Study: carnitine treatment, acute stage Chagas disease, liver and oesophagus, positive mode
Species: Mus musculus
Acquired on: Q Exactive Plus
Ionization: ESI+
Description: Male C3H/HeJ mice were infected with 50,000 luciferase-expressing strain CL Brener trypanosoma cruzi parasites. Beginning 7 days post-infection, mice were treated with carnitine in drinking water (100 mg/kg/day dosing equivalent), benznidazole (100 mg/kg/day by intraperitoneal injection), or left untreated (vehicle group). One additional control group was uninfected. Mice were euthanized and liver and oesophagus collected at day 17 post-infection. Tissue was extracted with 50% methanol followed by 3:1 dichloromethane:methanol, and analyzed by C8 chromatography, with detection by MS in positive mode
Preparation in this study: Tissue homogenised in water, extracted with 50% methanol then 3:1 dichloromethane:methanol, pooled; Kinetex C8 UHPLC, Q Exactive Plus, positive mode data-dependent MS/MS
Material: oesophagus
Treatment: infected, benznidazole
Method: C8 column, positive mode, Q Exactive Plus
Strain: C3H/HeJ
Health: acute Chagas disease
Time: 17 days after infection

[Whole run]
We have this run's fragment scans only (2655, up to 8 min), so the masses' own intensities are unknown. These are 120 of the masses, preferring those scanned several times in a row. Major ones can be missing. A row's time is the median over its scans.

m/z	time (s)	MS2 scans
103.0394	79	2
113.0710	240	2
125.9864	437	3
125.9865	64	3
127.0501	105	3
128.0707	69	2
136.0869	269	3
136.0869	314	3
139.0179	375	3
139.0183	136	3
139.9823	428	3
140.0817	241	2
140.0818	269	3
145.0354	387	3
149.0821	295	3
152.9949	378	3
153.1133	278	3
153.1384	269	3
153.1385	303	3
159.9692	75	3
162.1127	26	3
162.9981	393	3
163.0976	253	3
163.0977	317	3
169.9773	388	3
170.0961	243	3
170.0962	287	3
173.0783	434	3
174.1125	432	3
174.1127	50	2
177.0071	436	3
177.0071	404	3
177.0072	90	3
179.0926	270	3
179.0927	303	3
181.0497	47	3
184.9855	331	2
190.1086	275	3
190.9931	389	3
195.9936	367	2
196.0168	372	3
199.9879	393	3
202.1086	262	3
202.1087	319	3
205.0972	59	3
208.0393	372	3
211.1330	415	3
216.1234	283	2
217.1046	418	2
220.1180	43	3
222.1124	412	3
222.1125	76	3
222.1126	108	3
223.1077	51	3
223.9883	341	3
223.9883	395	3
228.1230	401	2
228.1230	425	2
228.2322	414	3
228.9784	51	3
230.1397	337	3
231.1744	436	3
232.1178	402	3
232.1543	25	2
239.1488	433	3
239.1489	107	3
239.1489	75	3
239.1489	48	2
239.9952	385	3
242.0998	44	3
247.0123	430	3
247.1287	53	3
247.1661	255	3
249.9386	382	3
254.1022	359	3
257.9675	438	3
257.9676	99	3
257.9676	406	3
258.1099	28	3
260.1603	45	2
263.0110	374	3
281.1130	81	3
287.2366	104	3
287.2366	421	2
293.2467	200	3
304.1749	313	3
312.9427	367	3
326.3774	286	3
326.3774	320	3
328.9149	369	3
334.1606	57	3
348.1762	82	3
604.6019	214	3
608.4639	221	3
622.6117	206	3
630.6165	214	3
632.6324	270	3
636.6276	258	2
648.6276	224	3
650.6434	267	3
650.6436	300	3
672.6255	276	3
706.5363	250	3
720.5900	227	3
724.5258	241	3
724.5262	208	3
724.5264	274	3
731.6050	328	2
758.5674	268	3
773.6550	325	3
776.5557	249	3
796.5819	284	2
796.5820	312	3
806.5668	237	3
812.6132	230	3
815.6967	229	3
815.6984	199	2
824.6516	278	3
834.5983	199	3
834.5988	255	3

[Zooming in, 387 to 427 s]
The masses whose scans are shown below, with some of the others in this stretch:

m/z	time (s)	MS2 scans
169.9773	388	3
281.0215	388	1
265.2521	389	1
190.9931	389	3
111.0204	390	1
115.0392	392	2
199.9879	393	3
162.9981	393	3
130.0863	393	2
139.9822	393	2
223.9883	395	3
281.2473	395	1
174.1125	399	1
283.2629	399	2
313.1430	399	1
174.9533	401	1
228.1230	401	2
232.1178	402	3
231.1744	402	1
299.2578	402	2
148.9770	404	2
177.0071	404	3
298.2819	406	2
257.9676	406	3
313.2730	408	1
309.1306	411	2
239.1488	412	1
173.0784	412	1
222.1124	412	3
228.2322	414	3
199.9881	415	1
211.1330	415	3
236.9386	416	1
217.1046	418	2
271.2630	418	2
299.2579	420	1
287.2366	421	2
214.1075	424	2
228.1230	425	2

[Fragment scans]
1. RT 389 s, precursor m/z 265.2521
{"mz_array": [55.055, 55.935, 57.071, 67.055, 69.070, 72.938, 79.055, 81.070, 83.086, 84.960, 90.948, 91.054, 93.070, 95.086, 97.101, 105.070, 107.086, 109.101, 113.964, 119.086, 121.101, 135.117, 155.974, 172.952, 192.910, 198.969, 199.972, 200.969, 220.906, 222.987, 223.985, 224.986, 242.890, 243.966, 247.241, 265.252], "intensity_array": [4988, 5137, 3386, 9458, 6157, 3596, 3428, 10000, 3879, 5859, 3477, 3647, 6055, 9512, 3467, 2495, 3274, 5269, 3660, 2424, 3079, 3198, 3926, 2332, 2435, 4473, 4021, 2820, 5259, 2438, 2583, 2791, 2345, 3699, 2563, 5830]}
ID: Composition C18H33O+; not identified further.
Assigned peaks: 55.055 = C4H7+; 57.071 = C4H9+; 67.055 = C5H7+ loss of C13H26O; 69.070 = C5H9+ loss of C13H24O; 79.055 = C6H7+ loss of C12H26O; 81.070 = C6H9+ loss of C12H24O; 83.086 = C6H11+ loss of C12H22O; 91.054 = C7H7+; 93.070 = C7H9+ loss of C11H24O; 95.086 = C7H11+ loss of C11H22O; 97.101 = C7H13+ loss of C11H20O; 105.070 = C8H9+; 107.086 = C8H11+ loss of C10H22O; 109.101 = C8H13+ loss of C10H20O; 119.086 = C9H11+; 121.101 = C9H13+ loss of C9H20O; 135.117 = C10H15+ loss of C8H18O; 247.241 = C18H31+ loss of H2O; 265.252 = C18H33O+ precursor

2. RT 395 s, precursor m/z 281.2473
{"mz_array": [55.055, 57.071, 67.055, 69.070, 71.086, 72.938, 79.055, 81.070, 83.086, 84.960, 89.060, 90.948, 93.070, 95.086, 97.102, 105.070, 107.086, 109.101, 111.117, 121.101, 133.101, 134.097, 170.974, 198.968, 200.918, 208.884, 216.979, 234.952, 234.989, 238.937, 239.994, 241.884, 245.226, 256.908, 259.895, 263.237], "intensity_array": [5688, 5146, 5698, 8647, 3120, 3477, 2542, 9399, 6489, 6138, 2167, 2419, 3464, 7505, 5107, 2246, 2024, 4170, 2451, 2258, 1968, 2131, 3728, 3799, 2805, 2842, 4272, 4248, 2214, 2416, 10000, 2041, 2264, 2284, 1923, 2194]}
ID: Composition C18H33O2+; not identified further.
Assigned peaks: 55.055 = C4H7+; 57.071 = C4H9+; 67.055 = C5H7+; 69.070 = C5H9+; 71.086 = C5H11+; 79.055 = C6H7+; 81.070 = C6H9+; 83.086 = C6H11+ loss of C12H22O2; 93.070 = C7H9+ loss of C11H24O2; 95.086 = C7H11+ loss of C11H22O2; 97.102 = C7H13+ loss of C11H20O2; 105.070 = C8H9+; 107.086 = C8H11+ loss of C10H22O2; 109.101 = C8H13+ loss of C10H20O2; 111.117 = C8H15+ loss of C10H18O2; 121.101 = C9H13+ loss of C9H20O2; 133.101 = C10H13+; 245.226 = C18H29+ loss of 2 H2O; 263.237 = C18H31O+ loss of H2O

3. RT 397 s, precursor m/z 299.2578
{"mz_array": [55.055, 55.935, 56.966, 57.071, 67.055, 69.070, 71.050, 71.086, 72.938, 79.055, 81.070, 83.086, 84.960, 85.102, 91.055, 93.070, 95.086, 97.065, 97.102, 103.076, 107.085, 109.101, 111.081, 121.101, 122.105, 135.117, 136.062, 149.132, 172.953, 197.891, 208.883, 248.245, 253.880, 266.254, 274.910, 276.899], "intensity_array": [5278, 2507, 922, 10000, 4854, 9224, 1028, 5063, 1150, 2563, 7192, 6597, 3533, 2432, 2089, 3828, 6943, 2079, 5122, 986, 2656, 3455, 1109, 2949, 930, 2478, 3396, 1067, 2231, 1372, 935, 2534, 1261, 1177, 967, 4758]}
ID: Composition C18H35O3+; not identified further.
Assigned peaks: 55.055 = C4H7+; 57.071 = C4H9+; 67.055 = C5H7+; 69.070 = C5H9+; 71.050 = C4H7O+; 71.086 = C5H11+; 79.055 = C6H7+; 81.070 = C6H9+; 83.086 = C6H11+; 85.102 = C6H13+; 91.055 = C7H7+; 93.070 = C7H9+; 95.086 = C7H11+; 97.065 = C6H9O+; 97.102 = C7H13+; 103.076 = C5H11O2+ loss of C13H24O; 107.085 = C8H11+; 109.101 = C8H13+ loss of C10H22O3; 111.081 = C7H11O+ loss of C11H24O2; 121.101 = C9H13+; 135.117 = C10H15+; 149.132 = C11H17+

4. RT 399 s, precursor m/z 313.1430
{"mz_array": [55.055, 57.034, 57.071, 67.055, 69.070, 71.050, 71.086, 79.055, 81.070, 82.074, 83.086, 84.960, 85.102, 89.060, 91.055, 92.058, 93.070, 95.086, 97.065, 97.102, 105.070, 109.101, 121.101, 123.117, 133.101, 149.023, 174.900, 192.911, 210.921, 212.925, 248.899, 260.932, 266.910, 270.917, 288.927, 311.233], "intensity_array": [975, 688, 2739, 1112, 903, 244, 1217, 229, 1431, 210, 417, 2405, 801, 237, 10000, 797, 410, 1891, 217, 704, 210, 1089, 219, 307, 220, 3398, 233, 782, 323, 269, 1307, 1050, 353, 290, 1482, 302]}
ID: Ion C19H21O4+, likely [M+H]+ of C19H20O4; structure open.
Chance of each structure for C19H20O4 [M+H]+: Benzyl butyl phthalate, CCCCOC(=O)c1ccccc1C(=O)OCc1ccccc1: 28%; 4-phenylmethoxy-5-(phenylmethoxymethyl)oxolan-2-one, O=C1CC(OCc2ccccc2)C(COCc2ccccc2)O1: 3%; something else: 69%
Assigned peaks: 55.055 = C4H7+; 57.034 = C3H5O+; 57.071 = C4H9+; 67.055 = C5H7+; 69.070 = C5H9+; 71.086 = C5H11+; 81.070 = C6H9+; 83.086 = C6H11+; 85.102 = C6H13+; 91.055 = C7H7+; 93.070 = C7H9+; 95.086 = C7H11+; 97.102 = C7H13+; 109.101 = C8H13+; 149.023 = C8H5O3+ loss of C11H16O

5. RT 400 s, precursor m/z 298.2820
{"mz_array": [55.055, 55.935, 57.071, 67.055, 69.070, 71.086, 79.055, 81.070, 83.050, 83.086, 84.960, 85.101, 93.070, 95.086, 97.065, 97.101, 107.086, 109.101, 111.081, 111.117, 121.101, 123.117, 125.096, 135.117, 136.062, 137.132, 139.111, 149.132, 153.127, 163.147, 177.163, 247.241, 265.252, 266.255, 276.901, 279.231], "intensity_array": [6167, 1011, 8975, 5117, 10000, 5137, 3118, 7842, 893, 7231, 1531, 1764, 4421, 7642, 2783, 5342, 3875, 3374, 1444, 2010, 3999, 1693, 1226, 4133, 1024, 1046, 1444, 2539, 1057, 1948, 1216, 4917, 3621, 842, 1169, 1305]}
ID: Fragments with one fitting formula: 97.101 C7H13+, 97.065 C6H9O+, 95.086 C7H11+, 93.070 C7H9+, 85.101 C6H13+, 83.086 C6H11+, 83.050 C5H7O+, 81.070 C6H9+, 79.055 C6H7+, 71.086 C5H11+, 69.070 C5H9+, 67.055 C5H7+, 57.071 C4H9+, 55.055 C4H7+.

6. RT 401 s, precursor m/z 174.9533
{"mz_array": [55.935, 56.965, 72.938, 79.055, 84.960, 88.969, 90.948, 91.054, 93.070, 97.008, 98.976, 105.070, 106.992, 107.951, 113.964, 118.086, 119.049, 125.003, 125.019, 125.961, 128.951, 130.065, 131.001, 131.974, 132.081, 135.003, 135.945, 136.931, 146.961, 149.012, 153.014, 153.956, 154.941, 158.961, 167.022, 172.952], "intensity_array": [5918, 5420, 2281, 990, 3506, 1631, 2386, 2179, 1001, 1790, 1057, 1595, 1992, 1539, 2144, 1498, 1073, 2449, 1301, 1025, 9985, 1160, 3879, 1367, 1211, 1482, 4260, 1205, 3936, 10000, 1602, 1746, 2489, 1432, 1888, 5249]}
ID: Likely inorganic or metal-containing ion. This scan alone may not settle the call.

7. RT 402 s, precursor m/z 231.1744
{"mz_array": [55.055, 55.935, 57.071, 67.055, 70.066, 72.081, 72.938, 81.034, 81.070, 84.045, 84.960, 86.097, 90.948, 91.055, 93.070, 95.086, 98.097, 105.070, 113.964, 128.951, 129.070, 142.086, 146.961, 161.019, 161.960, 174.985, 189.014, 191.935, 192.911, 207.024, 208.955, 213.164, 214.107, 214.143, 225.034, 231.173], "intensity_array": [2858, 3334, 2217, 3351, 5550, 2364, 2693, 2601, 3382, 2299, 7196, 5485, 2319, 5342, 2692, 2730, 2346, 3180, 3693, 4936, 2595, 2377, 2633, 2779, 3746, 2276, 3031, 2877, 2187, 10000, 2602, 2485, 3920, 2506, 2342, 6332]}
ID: Neutral losses: H2O to 213.164. Fragments with one fitting formula: 129.070 C10H9+, 105.070 C8H9+, 95.086 C7H11+, 93.070 C7H9+, 91.055 C7H7+, 81.070 C6H9+, 81.034 C5H5O+, 67.055 C5H7+, 57.071 C4H9+, 55.055 C4H7+.

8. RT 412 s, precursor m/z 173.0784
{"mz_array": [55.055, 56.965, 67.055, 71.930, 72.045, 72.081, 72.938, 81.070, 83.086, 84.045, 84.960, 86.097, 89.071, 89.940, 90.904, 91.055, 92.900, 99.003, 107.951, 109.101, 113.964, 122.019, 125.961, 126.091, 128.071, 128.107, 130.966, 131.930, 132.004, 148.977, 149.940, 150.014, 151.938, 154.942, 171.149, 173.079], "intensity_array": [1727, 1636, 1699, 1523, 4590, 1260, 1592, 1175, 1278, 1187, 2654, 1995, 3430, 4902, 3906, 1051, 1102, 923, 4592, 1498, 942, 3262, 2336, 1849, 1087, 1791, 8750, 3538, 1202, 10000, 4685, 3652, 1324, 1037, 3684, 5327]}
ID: Unassigned.

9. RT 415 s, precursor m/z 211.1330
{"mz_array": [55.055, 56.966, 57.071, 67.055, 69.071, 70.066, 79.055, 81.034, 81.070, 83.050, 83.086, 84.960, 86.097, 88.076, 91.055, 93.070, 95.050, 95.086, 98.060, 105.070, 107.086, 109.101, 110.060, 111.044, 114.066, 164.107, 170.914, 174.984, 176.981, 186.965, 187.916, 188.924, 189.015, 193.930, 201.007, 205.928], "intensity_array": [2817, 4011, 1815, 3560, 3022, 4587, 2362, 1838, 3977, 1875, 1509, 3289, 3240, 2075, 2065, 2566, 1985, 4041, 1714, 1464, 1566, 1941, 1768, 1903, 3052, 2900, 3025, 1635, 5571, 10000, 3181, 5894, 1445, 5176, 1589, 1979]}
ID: Fragments with one fitting formula: 109.101 C8H13+, 107.086 C8H11+, 105.070 C8H9+, 95.086 C7H11+, 95.050 C6H7O+, 93.070 C7H9+, 91.055 C7H7+, 88.076 C4H10NO+, 86.097 C5H12N+, 83.086 C6H11+, 83.050 C5H7O+, 81.070 C6H9+, 81.034 C5H5O+, 79.055 C6H7+, 69.071 C5H9+, 67.055 C5H7+, 57.071 C4H9+, 55.055 C4H7+.

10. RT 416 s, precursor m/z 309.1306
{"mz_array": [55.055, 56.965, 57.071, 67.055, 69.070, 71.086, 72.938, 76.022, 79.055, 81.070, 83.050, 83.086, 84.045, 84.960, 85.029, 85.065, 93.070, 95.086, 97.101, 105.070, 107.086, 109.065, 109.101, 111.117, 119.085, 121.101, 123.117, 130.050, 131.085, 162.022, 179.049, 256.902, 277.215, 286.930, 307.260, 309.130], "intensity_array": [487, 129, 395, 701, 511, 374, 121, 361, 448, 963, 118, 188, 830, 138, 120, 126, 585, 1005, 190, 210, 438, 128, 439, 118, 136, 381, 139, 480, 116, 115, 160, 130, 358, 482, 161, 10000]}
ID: Ion formula probably C12H17N6O4+. This ion alone may not settle the call.
Assigned peaks: 55.055 = C4H7+; 57.071 = C4H9+; 67.055 = C5H7+; 69.070 = C5H9+; 71.086 = C5H11+; 79.055 = C6H7+; 81.070 = C6H9+; 83.050 = C5H7O+; 83.086 = C6H11+; 84.045 = C4H6NO+; 85.029 = C4H5O2+; 85.065 = C5H9O+; 93.070 = C7H9+; 95.086 = C7H11+; 97.101 = C7H13+; 105.070 = C8H9+; 107.086 = C8H11+; 109.065 = C7H9O+; 109.101 = C8H13+; 111.117 = C8H15+ loss of C4H2N6O4; 130.050 = C5H8NO3+ loss of C7H9N5O; 309.130 = C12H17N6O4+ precursor

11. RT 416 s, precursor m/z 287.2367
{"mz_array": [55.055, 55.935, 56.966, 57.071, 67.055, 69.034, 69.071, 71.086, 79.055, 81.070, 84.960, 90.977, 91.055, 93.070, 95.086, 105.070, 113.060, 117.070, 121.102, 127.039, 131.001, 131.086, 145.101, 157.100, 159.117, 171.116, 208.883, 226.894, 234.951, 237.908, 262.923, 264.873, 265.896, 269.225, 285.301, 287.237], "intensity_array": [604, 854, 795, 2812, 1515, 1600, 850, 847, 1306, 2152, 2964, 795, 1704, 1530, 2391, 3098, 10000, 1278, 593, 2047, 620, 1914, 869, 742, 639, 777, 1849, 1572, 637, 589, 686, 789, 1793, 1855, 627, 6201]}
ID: Composition C20H31O+; not identified further.

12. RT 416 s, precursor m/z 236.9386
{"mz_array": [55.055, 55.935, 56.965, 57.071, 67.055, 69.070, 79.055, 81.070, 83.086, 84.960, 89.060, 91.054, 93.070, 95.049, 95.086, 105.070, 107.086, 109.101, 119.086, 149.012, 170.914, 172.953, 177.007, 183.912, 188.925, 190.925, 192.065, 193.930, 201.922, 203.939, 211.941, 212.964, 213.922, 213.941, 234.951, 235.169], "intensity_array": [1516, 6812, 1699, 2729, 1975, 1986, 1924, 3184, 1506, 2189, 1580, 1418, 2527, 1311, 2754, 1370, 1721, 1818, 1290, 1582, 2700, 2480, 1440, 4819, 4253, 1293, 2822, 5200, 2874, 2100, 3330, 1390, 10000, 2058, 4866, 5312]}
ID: Likely inorganic or metal-containing ion.

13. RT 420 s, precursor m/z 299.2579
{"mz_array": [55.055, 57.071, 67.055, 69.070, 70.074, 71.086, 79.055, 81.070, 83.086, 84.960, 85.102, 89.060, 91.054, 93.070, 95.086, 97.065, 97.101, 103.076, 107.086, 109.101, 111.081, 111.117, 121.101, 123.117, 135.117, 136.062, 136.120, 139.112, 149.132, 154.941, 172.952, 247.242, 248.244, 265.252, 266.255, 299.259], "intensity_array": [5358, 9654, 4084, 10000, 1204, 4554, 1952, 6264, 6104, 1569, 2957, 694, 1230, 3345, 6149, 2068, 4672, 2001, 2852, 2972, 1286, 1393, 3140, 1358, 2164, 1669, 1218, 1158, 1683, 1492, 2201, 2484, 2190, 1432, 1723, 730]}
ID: Composition C18H35O3+; not identified further.
Assigned peaks: 55.055 = C4H7+; 57.071 = C4H9+; 67.055 = C5H7+; 69.070 = C5H9+; 71.086 = C5H11+; 79.055 = C6H7+; 81.070 = C6H9+; 83.086 = C6H11+; 85.102 = C6H13+; 91.054 = C7H7+; 93.070 = C7H9+; 95.086 = C7H11+; 97.065 = C6H9O+; 97.101 = C7H13+; 103.076 = C5H11O2+ loss of C13H24O; 107.086 = C8H11+; 109.101 = C8H13+ loss of C10H22O3; 111.081 = C7H11O+ loss of C11H24O2; 111.117 = C8H15+ loss of C10H20O3; 121.101 = C9H13+; 123.117 = C9H15+ loss of C9H20O3; 135.117 = C10H15+; 139.112 = C9H15O+ loss of C9H20O2; 149.132 = C11H17+; 299.259 = C18H35O3+ precursor

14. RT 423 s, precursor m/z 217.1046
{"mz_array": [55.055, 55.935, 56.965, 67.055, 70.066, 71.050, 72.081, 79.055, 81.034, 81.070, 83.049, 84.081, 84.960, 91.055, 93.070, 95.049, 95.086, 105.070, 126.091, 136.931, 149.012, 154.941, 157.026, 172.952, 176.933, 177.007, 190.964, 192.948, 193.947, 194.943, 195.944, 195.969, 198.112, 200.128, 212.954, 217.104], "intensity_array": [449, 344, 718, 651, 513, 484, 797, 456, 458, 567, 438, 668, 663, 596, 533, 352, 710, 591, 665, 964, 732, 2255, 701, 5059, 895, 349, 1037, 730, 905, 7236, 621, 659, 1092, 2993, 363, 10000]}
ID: Likely inorganic or metal-containing ion. This scan alone may not settle the call.

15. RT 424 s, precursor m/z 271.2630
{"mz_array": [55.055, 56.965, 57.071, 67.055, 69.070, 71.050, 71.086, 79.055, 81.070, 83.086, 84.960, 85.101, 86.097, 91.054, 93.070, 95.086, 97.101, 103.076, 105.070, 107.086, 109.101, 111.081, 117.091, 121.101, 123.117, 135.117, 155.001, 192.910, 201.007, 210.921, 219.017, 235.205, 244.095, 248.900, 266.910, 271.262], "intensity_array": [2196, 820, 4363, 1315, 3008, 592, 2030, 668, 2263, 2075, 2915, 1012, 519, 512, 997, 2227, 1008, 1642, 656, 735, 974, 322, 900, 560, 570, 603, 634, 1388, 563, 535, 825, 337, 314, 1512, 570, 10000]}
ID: Fragments with one fitting formula: 97.101 C7H13+, 85.101 C6H13+, 83.086 C6H11+, 71.086 C5H11+, 71.050 C4H7O+, 69.070 C5H9+, 67.055 C5H7+, 57.071 C4H9+, 55.055 C4H7+.

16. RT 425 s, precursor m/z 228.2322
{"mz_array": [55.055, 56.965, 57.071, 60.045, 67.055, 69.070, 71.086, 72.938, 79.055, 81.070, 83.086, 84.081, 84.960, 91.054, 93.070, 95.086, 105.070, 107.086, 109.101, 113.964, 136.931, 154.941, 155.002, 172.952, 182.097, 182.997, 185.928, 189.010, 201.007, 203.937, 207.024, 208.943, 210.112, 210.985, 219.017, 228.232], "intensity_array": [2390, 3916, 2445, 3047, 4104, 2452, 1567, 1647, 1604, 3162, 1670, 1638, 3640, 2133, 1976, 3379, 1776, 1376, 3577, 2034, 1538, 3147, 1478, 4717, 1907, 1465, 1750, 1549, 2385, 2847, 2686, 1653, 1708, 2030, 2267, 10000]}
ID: Ion formula probably C14H30NO+.

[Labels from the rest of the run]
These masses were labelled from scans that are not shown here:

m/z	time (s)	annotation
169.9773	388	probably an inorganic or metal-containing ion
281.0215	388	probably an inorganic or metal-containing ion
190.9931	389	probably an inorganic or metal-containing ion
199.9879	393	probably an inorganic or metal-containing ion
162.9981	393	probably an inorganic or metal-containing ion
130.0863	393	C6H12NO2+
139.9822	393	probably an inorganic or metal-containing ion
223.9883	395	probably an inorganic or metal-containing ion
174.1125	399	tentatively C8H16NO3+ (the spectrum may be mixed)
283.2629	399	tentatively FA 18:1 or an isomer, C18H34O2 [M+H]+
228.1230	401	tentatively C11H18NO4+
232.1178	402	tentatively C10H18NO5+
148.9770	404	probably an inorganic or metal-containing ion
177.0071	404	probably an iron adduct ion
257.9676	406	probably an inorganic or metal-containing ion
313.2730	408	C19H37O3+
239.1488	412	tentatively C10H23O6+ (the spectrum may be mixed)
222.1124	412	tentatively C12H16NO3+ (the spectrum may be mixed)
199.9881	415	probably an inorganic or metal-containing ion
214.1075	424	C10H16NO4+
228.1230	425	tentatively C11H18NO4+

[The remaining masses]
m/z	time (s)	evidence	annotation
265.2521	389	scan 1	C18H33O+
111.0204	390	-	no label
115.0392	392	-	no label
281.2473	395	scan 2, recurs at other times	C18H33O2+ (perhaps background, or a peak's tail)
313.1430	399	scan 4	probably C19H20O4 [M+H]+
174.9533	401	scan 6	probably an inorganic or metal-containing ion
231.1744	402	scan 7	no label
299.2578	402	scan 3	C18H35O3+
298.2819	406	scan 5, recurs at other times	no label (perhaps background, or a peak's tail)
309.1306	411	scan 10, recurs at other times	tentatively C12H17N6O4+ (perhaps background, or a peak's tail)
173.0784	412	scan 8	no label
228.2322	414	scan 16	tentatively C14H30NO+
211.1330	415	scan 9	no label
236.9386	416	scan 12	probably an inorganic or metal-containing ion
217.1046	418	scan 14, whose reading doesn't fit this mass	no label
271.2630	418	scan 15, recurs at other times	no label (perhaps background, or a peak's tail)
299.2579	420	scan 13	C18H35O3+
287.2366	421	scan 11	probably C20H31O+